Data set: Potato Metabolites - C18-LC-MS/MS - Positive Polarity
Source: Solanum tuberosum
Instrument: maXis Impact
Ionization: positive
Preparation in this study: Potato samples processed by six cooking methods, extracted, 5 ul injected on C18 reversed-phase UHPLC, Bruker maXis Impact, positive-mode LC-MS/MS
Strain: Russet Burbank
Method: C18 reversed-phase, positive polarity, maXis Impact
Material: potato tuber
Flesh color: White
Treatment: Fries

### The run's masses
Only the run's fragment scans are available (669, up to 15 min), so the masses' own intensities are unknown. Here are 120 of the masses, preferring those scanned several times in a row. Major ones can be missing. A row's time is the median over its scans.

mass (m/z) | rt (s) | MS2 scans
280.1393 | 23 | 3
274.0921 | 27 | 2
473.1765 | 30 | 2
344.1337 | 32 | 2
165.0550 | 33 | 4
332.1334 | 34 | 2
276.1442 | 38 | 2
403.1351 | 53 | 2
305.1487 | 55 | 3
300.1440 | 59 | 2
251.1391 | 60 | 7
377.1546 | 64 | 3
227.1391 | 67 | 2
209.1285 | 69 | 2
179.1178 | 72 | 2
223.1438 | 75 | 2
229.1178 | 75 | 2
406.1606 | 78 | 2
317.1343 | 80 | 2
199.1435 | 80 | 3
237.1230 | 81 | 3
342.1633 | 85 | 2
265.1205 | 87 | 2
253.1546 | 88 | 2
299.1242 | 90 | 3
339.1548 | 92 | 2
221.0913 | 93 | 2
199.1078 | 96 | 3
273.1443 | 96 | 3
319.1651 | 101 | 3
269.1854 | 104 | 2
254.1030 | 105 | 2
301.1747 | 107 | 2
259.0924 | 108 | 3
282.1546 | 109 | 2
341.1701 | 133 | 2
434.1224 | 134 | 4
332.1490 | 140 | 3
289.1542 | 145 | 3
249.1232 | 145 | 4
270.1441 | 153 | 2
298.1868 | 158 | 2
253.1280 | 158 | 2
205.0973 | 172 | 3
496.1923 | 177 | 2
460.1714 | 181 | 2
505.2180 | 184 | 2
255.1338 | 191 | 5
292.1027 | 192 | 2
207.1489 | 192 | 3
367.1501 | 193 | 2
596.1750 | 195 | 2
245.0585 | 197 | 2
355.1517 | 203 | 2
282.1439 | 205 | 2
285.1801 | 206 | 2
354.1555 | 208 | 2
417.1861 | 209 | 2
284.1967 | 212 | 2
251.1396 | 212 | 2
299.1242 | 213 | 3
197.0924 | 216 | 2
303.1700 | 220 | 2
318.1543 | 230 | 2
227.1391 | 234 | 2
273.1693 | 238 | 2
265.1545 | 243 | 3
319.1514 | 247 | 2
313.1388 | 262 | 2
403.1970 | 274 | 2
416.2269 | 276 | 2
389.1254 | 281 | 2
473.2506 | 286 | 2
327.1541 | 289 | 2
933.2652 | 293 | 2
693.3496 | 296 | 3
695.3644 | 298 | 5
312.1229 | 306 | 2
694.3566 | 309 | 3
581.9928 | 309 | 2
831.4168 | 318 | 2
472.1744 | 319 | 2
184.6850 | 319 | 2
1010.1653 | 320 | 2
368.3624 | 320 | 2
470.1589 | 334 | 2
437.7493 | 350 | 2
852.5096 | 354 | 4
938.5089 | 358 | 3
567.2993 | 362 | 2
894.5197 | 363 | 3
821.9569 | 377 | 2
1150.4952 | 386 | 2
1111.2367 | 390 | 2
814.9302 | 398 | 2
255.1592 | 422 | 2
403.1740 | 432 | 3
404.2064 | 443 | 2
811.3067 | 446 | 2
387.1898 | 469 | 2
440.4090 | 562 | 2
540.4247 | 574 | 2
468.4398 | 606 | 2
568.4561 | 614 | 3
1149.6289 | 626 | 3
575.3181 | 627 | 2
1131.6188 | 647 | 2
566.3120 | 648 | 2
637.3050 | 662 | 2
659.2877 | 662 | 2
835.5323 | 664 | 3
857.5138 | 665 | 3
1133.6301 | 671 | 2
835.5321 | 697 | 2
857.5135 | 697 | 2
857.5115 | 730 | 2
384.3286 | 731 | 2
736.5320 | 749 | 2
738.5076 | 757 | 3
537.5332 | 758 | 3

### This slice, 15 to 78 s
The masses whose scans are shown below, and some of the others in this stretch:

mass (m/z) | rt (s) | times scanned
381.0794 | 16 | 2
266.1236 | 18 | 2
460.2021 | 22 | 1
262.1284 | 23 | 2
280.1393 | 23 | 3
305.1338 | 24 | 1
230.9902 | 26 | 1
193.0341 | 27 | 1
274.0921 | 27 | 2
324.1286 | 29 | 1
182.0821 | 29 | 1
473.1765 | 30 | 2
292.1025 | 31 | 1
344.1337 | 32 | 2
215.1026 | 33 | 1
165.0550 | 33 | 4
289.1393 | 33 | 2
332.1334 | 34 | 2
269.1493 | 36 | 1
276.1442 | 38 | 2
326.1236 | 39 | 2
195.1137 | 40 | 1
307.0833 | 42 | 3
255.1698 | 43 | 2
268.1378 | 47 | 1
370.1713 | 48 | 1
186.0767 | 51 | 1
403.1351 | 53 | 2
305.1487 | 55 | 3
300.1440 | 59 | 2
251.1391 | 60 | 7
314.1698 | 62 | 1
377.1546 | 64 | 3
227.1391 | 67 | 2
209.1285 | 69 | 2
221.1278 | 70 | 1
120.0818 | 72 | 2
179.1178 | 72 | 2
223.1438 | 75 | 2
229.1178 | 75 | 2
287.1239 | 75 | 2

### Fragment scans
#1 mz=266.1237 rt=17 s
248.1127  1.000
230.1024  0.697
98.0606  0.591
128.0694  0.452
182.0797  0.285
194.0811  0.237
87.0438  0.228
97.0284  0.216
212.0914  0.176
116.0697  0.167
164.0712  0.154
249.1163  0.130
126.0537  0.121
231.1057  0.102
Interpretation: The ion is C10H20NO7+. Confidence 1.00. Class: Carboxylic acids and derivatives.

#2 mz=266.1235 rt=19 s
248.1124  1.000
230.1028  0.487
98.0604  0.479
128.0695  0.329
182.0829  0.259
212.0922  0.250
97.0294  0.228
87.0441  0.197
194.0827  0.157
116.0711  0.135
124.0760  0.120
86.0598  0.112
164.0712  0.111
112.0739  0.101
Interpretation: Ion C10H20NO7+, likely [M+H]+ of C10H19NO7; structure open. Confidence 0.95.
Ranked candidates for C10H19NO7 [M+H]+: 1-[(3-carboxypropyl)amino]-1-deoxy-fructofuranose, O=C(O)CCCNCC1(O)OC(CO)C(O)C1O 30%; O=C(O)CCCNCC1(O)OCC(O)C(O)C1O 9%; O=C(O)CCCNC1C(O)OC(CO)C(O)C1O 6%; O=C(O)CCCNCC(=O)C(O)C(O)C(O)CO 4%; O=C(O)CCCNCC1OC(O)(CO)C(O)C1O 3%; none of these 48%

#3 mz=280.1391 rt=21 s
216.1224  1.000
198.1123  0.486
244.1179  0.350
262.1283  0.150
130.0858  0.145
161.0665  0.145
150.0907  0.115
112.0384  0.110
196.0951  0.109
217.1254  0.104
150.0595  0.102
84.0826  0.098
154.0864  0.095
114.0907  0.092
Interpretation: Ion C11H22NO7+, likely [M+H]+ of C11H21NO7; structure open. Confidence 0.97. Class: Carboxylic acids and derivatives.
Ranked candidates for C11H21NO7 [M+H]+: CC(C)C(NCC(=O)C(O)C(O)C(O)CO)C(=O)O 22%; N-(1-Deoxy-1-fructosyl)valine, CC(C)C(NCC1(O)OC(CO)C(O)C1O)C(=O)O 20%; N-(1-deoxy-fructopyranos-1-yl)-valine betaine, CC(C)C(NCC1(O)OCC(O)C(O)C1O)C(=O)O 19%; CC(C)C(NC(C=O)C(O)C(O)C(O)CO)C(=O)O 8%; none of these 31%

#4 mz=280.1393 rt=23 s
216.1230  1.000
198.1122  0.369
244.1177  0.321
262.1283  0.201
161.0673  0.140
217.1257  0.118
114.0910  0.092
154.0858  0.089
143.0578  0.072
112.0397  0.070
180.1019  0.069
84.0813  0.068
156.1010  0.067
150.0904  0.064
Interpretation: Ion C11H22NO7+, likely [M+H]+ of C11H21NO7; structure open. Confidence 0.99.
Ranked candidates for C11H21NO7 [M+H]+: CC(C)C(NCC(=O)C(O)C(O)C(O)CO)C(=O)O 22%; N-(1-Deoxy-1-fructosyl)valine, CC(C)C(NCC1(O)OC(CO)C(O)C1O)C(=O)O 20%; N-(1-deoxy-fructopyranos-1-yl)-valine betaine, CC(C)C(NCC1(O)OCC(O)C(O)C1O)C(=O)O 19%; CC(C)C(NC(C=O)C(O)C(O)C(O)CO)C(=O)O 8%; none of these 31%

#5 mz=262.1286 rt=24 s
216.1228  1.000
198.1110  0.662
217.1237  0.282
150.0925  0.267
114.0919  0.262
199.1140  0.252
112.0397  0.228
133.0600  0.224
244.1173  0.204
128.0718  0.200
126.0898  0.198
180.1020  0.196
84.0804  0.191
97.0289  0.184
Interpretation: Comes out with scan 3, and the two masses fit one molecule, C11H21NO7, as [M+H]+ there and [M+H-H2O]+ here. So this ion is probably C11H20NO6+.
Ranked candidates: O=C(CNC1(C(=O)O)CCCC1)C(O)C(O)CO as [M+H]+ (in silico) 7%; CC(C)C(NCC(=O)C(O)C(O)C(O)CO)C(=O)O as [M+H-H2O]+ 4%; none of these 89%

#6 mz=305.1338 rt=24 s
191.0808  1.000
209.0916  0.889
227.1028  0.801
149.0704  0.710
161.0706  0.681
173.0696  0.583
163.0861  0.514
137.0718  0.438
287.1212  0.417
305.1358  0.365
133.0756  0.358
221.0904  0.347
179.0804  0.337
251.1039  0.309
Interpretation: Level 3: C12H20N2O7 | [M+H]+ | Deoxyfructosazine or isomer | c1nc(C(O)C(O)C(O)CO)cnc1CC(O)C(O)CO

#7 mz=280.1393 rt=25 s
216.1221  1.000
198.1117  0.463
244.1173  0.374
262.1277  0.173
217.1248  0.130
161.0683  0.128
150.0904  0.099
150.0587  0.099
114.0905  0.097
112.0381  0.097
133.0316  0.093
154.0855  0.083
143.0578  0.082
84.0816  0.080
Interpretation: Fragments: 262.1277 C11H20NO6+, 244.1173 C11H18NO5+, 216.1221 C10H18NO4+, 198.1117 C10H16NO3+. Ion C11H22NO7+, likely [M+H]+ of C11H21NO7; structure open. Confidence 0.99. Class: Carboxylic acids and derivatives.
Ranked candidates for C11H21NO7 [M+H]+: CC(C)C(NCC(=O)C(O)C(O)C(O)CO)C(=O)O 22%; N-(1-Deoxy-1-fructosyl)valine, CC(C)C(NCC1(O)OC(CO)C(O)C1O)C(=O)O 20%; N-(1-deoxy-fructopyranos-1-yl)-valine betaine, CC(C)C(NCC1(O)OCC(O)C(O)C1O)C(=O)O 19%; CC(C)C(NC(C=O)C(O)C(O)C(O)CO)C(=O)O 8%; none of these 31%

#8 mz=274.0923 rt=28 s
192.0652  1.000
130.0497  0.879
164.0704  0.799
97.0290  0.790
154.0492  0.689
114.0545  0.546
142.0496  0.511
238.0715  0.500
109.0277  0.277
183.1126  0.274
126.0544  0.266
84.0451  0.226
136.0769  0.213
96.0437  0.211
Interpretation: The ion is C11H16NO7+. Confidence 0.99.

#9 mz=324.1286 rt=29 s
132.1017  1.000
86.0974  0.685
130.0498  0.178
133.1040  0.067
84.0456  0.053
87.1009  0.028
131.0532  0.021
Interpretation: Fragments with one fitting formula: 130.0498 C5H8NO3+, 86.0974 C5H12N+. Formula candidates: C16H22NO4S+, score 0.14.

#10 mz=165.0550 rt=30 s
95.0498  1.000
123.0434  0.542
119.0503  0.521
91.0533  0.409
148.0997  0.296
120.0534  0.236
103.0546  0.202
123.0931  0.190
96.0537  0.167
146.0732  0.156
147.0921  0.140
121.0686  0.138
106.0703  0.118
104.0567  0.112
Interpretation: Losses from the precursor: C2H2O to 123.0434, CH2O2 to 119.0503, C2H2O3 to 91.0533. Assigned product ions: 123.0434 C7H7O2+, 103.0546 C8H7+, 95.0498 C6H7O+, 91.0533 C7H7+. The ion is C9H9O3+.

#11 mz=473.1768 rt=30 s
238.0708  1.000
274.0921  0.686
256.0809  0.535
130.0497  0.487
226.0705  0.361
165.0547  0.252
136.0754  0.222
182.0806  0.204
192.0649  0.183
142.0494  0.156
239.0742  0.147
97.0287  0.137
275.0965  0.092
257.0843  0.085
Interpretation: Fragments: 274.0921 C11H16NO7+, 256.0809 C11H14NO6+, 238.0708 C11H12NO5+. Tentative composition C20H29N2O11+. Confidence 0.78. Class: Carboxylic acids and derivatives.

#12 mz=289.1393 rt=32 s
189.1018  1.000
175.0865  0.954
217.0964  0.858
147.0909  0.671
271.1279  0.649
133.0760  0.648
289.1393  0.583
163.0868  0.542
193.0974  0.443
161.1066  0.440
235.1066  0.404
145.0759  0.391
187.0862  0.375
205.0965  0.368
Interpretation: Fragments: 271.1279 C12H19N2O5+, 217.0964 C12H13N2O2+, 189.1018 C11H13N2O+, 175.0865 C10H11N2O+, 147.0909 C9H11N2+, 133.0760 C8H9N2+. Ion C12H21N2O6+, likely [M+H]+ of C12H20N2O6; structure open. Confidence 1.00.
Ranked candidates for C12H20N2O6 [M+H]+: 4-[6-(2,3,4-trihydroxybutyl)pyrazin-2-yl]butane-1,2,3-triol, OCC(O)C(O)Cc1cncc(CC(O)C(O)CO)n1 9%; 4-[5-(2,3,4-trihydroxybutyl)pyrazin-2-yl]butane-1,2,3-triol, OCC(O)C(O)Cc1cnc(CC(O)C(O)CO)cn1 (in silico) 6%; none of these 85%

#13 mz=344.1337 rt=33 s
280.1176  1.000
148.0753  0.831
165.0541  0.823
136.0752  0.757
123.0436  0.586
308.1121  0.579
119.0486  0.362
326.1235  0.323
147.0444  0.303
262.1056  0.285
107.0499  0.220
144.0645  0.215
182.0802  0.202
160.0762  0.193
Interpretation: Assigned product ions: 308.1121 C15H18NO6+, 280.1176 C14H18NO5+, 165.0541 C9H9O3+, 148.0753 C9H10NO+, 136.0752 C8H10NO+, 123.0436 C7H7O2+. The ion is C15H22NO8+. Confidence 1.00. Class: Carboxylic acids and derivatives.

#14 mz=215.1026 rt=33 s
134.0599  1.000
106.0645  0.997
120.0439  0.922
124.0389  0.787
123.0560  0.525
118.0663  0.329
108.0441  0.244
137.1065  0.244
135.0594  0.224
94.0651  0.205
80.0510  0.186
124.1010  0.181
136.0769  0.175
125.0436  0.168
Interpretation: Fragments: 134.0599 C8H8NO+, 124.0389 C6H6NO2+, 120.0439 C7H6NO+, 106.0645 C7H8N+. Ion C9H15N2O4+, likely [M+H]+ of C9H14N2O4; structure open. Confidence 0.98.

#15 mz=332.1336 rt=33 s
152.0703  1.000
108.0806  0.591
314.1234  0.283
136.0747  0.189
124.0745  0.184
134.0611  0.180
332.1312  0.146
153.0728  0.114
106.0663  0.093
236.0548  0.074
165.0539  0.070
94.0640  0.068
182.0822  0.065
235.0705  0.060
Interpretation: Losses from the precursor: H2O to 314.1234, C6H12O6 to 152.0703. [M+H]+ of C14H21NO8; a weak lead is Pyridoxine + O-Hex, Cc1ncc(COC2OC(CO)C(O)C(O)C2O)c(CO)c1O or something close to it. Confidence 0.65.
Ranked candidates for C14H21NO8 [M+H]+: Pyridoxine + O-Hex, Cc1ncc(COC2OC(CO)C(O)C(O)C2O)c(CO)c1O 23%; Cc1ncc(COCC2OC(O)C(O)C(O)C2O)c(CO)c1O 6%; Cc1ncc(COC2(CO)OC(CO)C(O)C2O)c(CO)c1O 4%; none of these 67%

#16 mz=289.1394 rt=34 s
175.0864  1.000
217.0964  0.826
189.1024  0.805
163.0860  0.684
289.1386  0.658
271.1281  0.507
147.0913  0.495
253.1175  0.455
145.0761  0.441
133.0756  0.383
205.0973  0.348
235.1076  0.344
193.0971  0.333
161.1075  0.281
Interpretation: Fragments: 217.0964 C12H13N2O2+, 175.0864 C10H11N2O+. Ion C12H21N2O6+, likely [M+H]+ of C12H20N2O6; structure open. Confidence 1.00.
Ranked candidates for C12H20N2O6 [M+H]+: 4-[6-(2,3,4-trihydroxybutyl)pyrazin-2-yl]butane-1,2,3-triol, OCC(O)C(O)Cc1cncc(CC(O)C(O)CO)n1 9%; 4-[5-(2,3,4-trihydroxybutyl)pyrazin-2-yl]butane-1,2,3-triol, OCC(O)C(O)Cc1cnc(CC(O)C(O)CO)cn1 (in silico) 6%; none of these 85%

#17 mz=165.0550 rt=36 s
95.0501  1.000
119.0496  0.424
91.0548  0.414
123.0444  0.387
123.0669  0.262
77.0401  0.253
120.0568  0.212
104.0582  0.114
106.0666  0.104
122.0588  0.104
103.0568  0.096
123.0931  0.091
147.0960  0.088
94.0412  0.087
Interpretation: Losses from the precursor: C2H2O to 123.0444, CH2O2 to 119.0496, C2H2O3 to 91.0548. The ion is C9H9O3+. A better scan would help confirm this. Confidence 0.97.

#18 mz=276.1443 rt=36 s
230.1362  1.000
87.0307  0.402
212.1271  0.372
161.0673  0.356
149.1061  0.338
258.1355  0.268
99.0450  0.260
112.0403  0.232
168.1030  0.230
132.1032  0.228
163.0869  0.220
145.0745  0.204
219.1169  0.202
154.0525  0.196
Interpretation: Losses from the precursor: CH2O2 + H2O to 212.1271. Tentative composition C12H22NO6+. A better scan would help confirm this.

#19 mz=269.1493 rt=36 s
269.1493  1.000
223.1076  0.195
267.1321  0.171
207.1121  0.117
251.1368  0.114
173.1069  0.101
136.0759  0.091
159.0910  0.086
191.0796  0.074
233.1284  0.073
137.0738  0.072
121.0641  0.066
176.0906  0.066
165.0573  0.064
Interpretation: Tentative composition C13H21N2O4+. Another ion of the same compound would help confirm this. Confidence 0.77.

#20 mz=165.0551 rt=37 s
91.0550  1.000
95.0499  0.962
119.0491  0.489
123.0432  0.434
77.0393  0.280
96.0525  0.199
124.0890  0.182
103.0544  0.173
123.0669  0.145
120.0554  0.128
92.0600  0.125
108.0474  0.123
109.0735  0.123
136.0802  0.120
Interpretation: The ion is C9H9O3+. Confidence 1.00.

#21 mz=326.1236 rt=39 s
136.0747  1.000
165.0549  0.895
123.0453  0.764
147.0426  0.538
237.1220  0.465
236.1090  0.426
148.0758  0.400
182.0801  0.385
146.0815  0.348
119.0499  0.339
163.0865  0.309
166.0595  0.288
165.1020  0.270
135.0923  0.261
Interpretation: Losses from the precursor: C8H13NO5 to 123.0453. Ion C15H20NO7+, likely [M+H]+ of C15H19NO7; structure open.

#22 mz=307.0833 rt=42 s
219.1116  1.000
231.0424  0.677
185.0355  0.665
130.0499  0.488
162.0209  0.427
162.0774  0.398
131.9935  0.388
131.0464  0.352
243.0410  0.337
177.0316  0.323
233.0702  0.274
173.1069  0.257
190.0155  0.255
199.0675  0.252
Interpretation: Unassigned.

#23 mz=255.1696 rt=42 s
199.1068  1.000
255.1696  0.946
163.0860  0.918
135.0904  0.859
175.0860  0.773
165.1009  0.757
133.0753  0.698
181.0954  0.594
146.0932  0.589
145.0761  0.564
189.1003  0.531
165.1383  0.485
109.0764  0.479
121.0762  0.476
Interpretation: Losses from the precursor: C4H8 to 199.1068. Fragments with one fitting formula: 165.1383 C10H17N2+, 109.0764 C6H9N2+. Formula candidates: C13H23N2O3+, score 0.36.

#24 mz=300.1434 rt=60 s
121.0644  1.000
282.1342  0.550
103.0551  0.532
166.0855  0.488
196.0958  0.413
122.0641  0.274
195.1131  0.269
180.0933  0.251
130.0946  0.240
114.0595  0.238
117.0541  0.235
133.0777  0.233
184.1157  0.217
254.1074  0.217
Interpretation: Fragment formulas: 282.1342 C14H20NO5+, 166.0855 C9H12NO2+, 121.0644 C8H9O+, 103.0551 C8H7+. Tentative composition C14H22NO6+.

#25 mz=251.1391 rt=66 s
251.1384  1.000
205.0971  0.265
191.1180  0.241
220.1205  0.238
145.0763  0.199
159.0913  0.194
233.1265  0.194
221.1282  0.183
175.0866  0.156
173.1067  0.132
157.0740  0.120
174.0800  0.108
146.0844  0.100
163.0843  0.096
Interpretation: Assigned product ions: 205.0971 C11H13N2O2+, 191.1180 C11H15N2O+, 159.0913 C10H11N2+, 145.0763 C9H9N2+. Ion C13H19N2O3+, likely [M+H]+ of C13H18N2O3; structure open. Confidence 0.81.

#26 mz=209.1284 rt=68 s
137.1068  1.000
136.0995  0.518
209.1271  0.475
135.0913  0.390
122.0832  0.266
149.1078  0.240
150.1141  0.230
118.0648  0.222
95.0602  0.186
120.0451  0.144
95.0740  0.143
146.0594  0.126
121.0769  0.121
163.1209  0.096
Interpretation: The ion is C11H17N2O2+. Confidence 0.99.

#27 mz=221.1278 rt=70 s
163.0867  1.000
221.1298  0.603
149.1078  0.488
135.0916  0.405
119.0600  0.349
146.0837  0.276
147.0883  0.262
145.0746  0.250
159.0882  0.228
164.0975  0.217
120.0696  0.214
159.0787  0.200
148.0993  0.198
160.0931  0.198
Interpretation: Formula candidates: C12H17N2O2+, score 0.85. If right, neutral C12H16N2O2, [M+H]+. Under C12H17N2O2+: fragments: 163.0867 C9H11N2O+, 149.1078 C9H13N2+.

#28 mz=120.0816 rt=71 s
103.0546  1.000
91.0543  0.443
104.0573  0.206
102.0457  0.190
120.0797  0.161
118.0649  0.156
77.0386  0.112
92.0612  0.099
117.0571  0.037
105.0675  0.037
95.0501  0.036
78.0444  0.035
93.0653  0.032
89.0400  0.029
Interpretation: The ion is C8H10N+. Confidence 1.00.

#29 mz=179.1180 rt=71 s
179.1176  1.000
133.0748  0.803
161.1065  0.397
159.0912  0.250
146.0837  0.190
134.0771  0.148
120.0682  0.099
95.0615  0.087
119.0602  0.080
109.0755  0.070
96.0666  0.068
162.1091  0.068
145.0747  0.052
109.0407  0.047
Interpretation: Fragments: 161.1065 C10H13N2+, 133.0748 C8H9N2+, 119.0602 C7H7N2+, 109.0755 C6H9N2+. The ion is C10H15N2O+. Confidence 0.99.

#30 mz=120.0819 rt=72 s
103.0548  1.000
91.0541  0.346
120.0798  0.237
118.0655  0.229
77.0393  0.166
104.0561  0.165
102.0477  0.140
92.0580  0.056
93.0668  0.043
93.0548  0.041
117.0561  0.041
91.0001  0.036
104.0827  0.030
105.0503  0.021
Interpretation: The ion is C8H10N+. Confidence 0.92.

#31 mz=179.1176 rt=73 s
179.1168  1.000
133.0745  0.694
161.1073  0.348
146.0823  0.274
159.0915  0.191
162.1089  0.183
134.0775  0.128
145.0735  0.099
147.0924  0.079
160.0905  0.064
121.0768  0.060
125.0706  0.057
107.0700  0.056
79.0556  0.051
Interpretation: The ion is C10H15N2O+. Another ion of the same compound would help confirm this. Confidence 0.92.

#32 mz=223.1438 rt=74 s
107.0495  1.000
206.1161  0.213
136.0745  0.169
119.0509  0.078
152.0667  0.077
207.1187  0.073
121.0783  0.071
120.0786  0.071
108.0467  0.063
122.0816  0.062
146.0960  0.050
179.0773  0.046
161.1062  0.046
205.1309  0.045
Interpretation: Fragment formulas: 206.1161 C12H16NO2+, 161.1062 C10H13N2+, 146.0960 C10H12N+, 136.0745 C8H10NO+, 107.0495 C7H7O+. The ion is C12H19N2O2+. Confidence 0.98.

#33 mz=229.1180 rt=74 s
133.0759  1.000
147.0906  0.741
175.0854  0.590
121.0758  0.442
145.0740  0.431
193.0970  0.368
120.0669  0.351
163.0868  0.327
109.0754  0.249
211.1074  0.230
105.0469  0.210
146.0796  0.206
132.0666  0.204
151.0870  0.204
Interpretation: Ion C10H17N2O4+, likely [M+H]+ of C10H16N2O4; structure open. Confidence 0.95.

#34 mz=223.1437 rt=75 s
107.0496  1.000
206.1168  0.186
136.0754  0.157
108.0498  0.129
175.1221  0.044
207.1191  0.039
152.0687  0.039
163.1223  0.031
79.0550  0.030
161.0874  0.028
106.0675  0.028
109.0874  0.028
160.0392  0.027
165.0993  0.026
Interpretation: The ion is C12H19N2O2+. Confidence 1.00.

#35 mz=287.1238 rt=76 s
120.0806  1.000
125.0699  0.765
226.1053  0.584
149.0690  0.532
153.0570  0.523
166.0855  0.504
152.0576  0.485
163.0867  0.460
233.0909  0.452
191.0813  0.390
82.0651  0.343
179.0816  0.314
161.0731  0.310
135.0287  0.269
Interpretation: Losses from the precursor: 3 H2O to 233.0909, C6H10O5 to 125.0699. Ion C12H19N2O6+, likely [M+H]+ of C12H18N2O6; structure open. Confidence 0.81.
Ranked candidates: Deoxyfructosazine, OCC(O)C(O)Cc1cnc(C(O)C(O)C(O)CO)cn1 as [M+H-H2O]+ 14%; COc1ccc(NCC(=O)C(O)C(O)C(O)CO)cn1 as [M+H]+ (in silico) 3%; none of these 83%

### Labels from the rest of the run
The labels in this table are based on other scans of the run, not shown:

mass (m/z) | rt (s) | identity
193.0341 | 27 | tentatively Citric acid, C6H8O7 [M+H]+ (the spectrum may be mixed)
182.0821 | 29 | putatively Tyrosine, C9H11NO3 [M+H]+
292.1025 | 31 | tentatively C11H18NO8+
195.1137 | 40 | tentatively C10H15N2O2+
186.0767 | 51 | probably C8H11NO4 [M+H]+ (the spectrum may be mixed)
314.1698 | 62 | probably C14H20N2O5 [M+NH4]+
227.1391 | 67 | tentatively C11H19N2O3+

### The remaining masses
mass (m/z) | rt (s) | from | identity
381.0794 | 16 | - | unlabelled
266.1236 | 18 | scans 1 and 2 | probably C10H19NO7 [M+H]+
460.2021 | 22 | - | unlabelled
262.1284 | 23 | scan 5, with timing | probably [M+H-H2O]+ of the molecule that gives 280.1393 (C11H21NO7)
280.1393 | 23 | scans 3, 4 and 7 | probably C11H21NO7 [M+H]+
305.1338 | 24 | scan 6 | tentatively Deoxyfructosazine or an isomer, C12H20N2O7 [M+H]+
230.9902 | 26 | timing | probably [M+K]+ of the molecule that gives 193.0341 (tentatively Citric acid)
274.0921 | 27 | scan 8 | C11H16NO7+
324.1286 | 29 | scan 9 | unlabelled
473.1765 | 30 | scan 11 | tentatively C20H29N2O11+
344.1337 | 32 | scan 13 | C15H22NO8+
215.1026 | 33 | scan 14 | probably C9H14N2O4 [M+H]+
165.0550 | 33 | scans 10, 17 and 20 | probably C9H9O3+
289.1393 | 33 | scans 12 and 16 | probably C12H20N2O6 [M+H]+
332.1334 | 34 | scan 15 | tentatively Pyridoxine + O-Hex or an isomer, C14H21NO8 [M+H]+
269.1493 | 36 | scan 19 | tentatively C13H21N2O4+
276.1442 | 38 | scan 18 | tentatively C12H22NO6+
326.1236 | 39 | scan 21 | probably C15H19NO7 [M+H]+
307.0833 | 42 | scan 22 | unlabelled
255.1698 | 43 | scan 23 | unlabelled
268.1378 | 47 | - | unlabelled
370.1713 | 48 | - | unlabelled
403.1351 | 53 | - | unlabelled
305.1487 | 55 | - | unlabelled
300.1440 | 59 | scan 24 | tentatively C14H22NO6+
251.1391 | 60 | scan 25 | probably C13H18N2O3 [M+H]+
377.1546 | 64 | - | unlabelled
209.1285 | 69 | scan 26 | C11H17N2O2+
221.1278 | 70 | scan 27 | unlabelled
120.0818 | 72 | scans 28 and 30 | C8H10N+
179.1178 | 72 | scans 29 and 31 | C10H15N2O+
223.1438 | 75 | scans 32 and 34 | C12H19N2O2+
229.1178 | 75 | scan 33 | probably C10H16N2O4 [M+H]+
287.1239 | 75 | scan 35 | probably C12H18N2O6 [M+H]+

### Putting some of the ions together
- At 23 s, 2 masses probably come from one molecule, C11H21NO7: 280.1393 [M+H]+ and 262.1284 [M+H-H2O]+.
- At 27 s, 2 masses probably come from one molecule, tentatively Citric acid (C6H8O7): 193.0341 [M+H]+ and 230.9902 [M+K]+.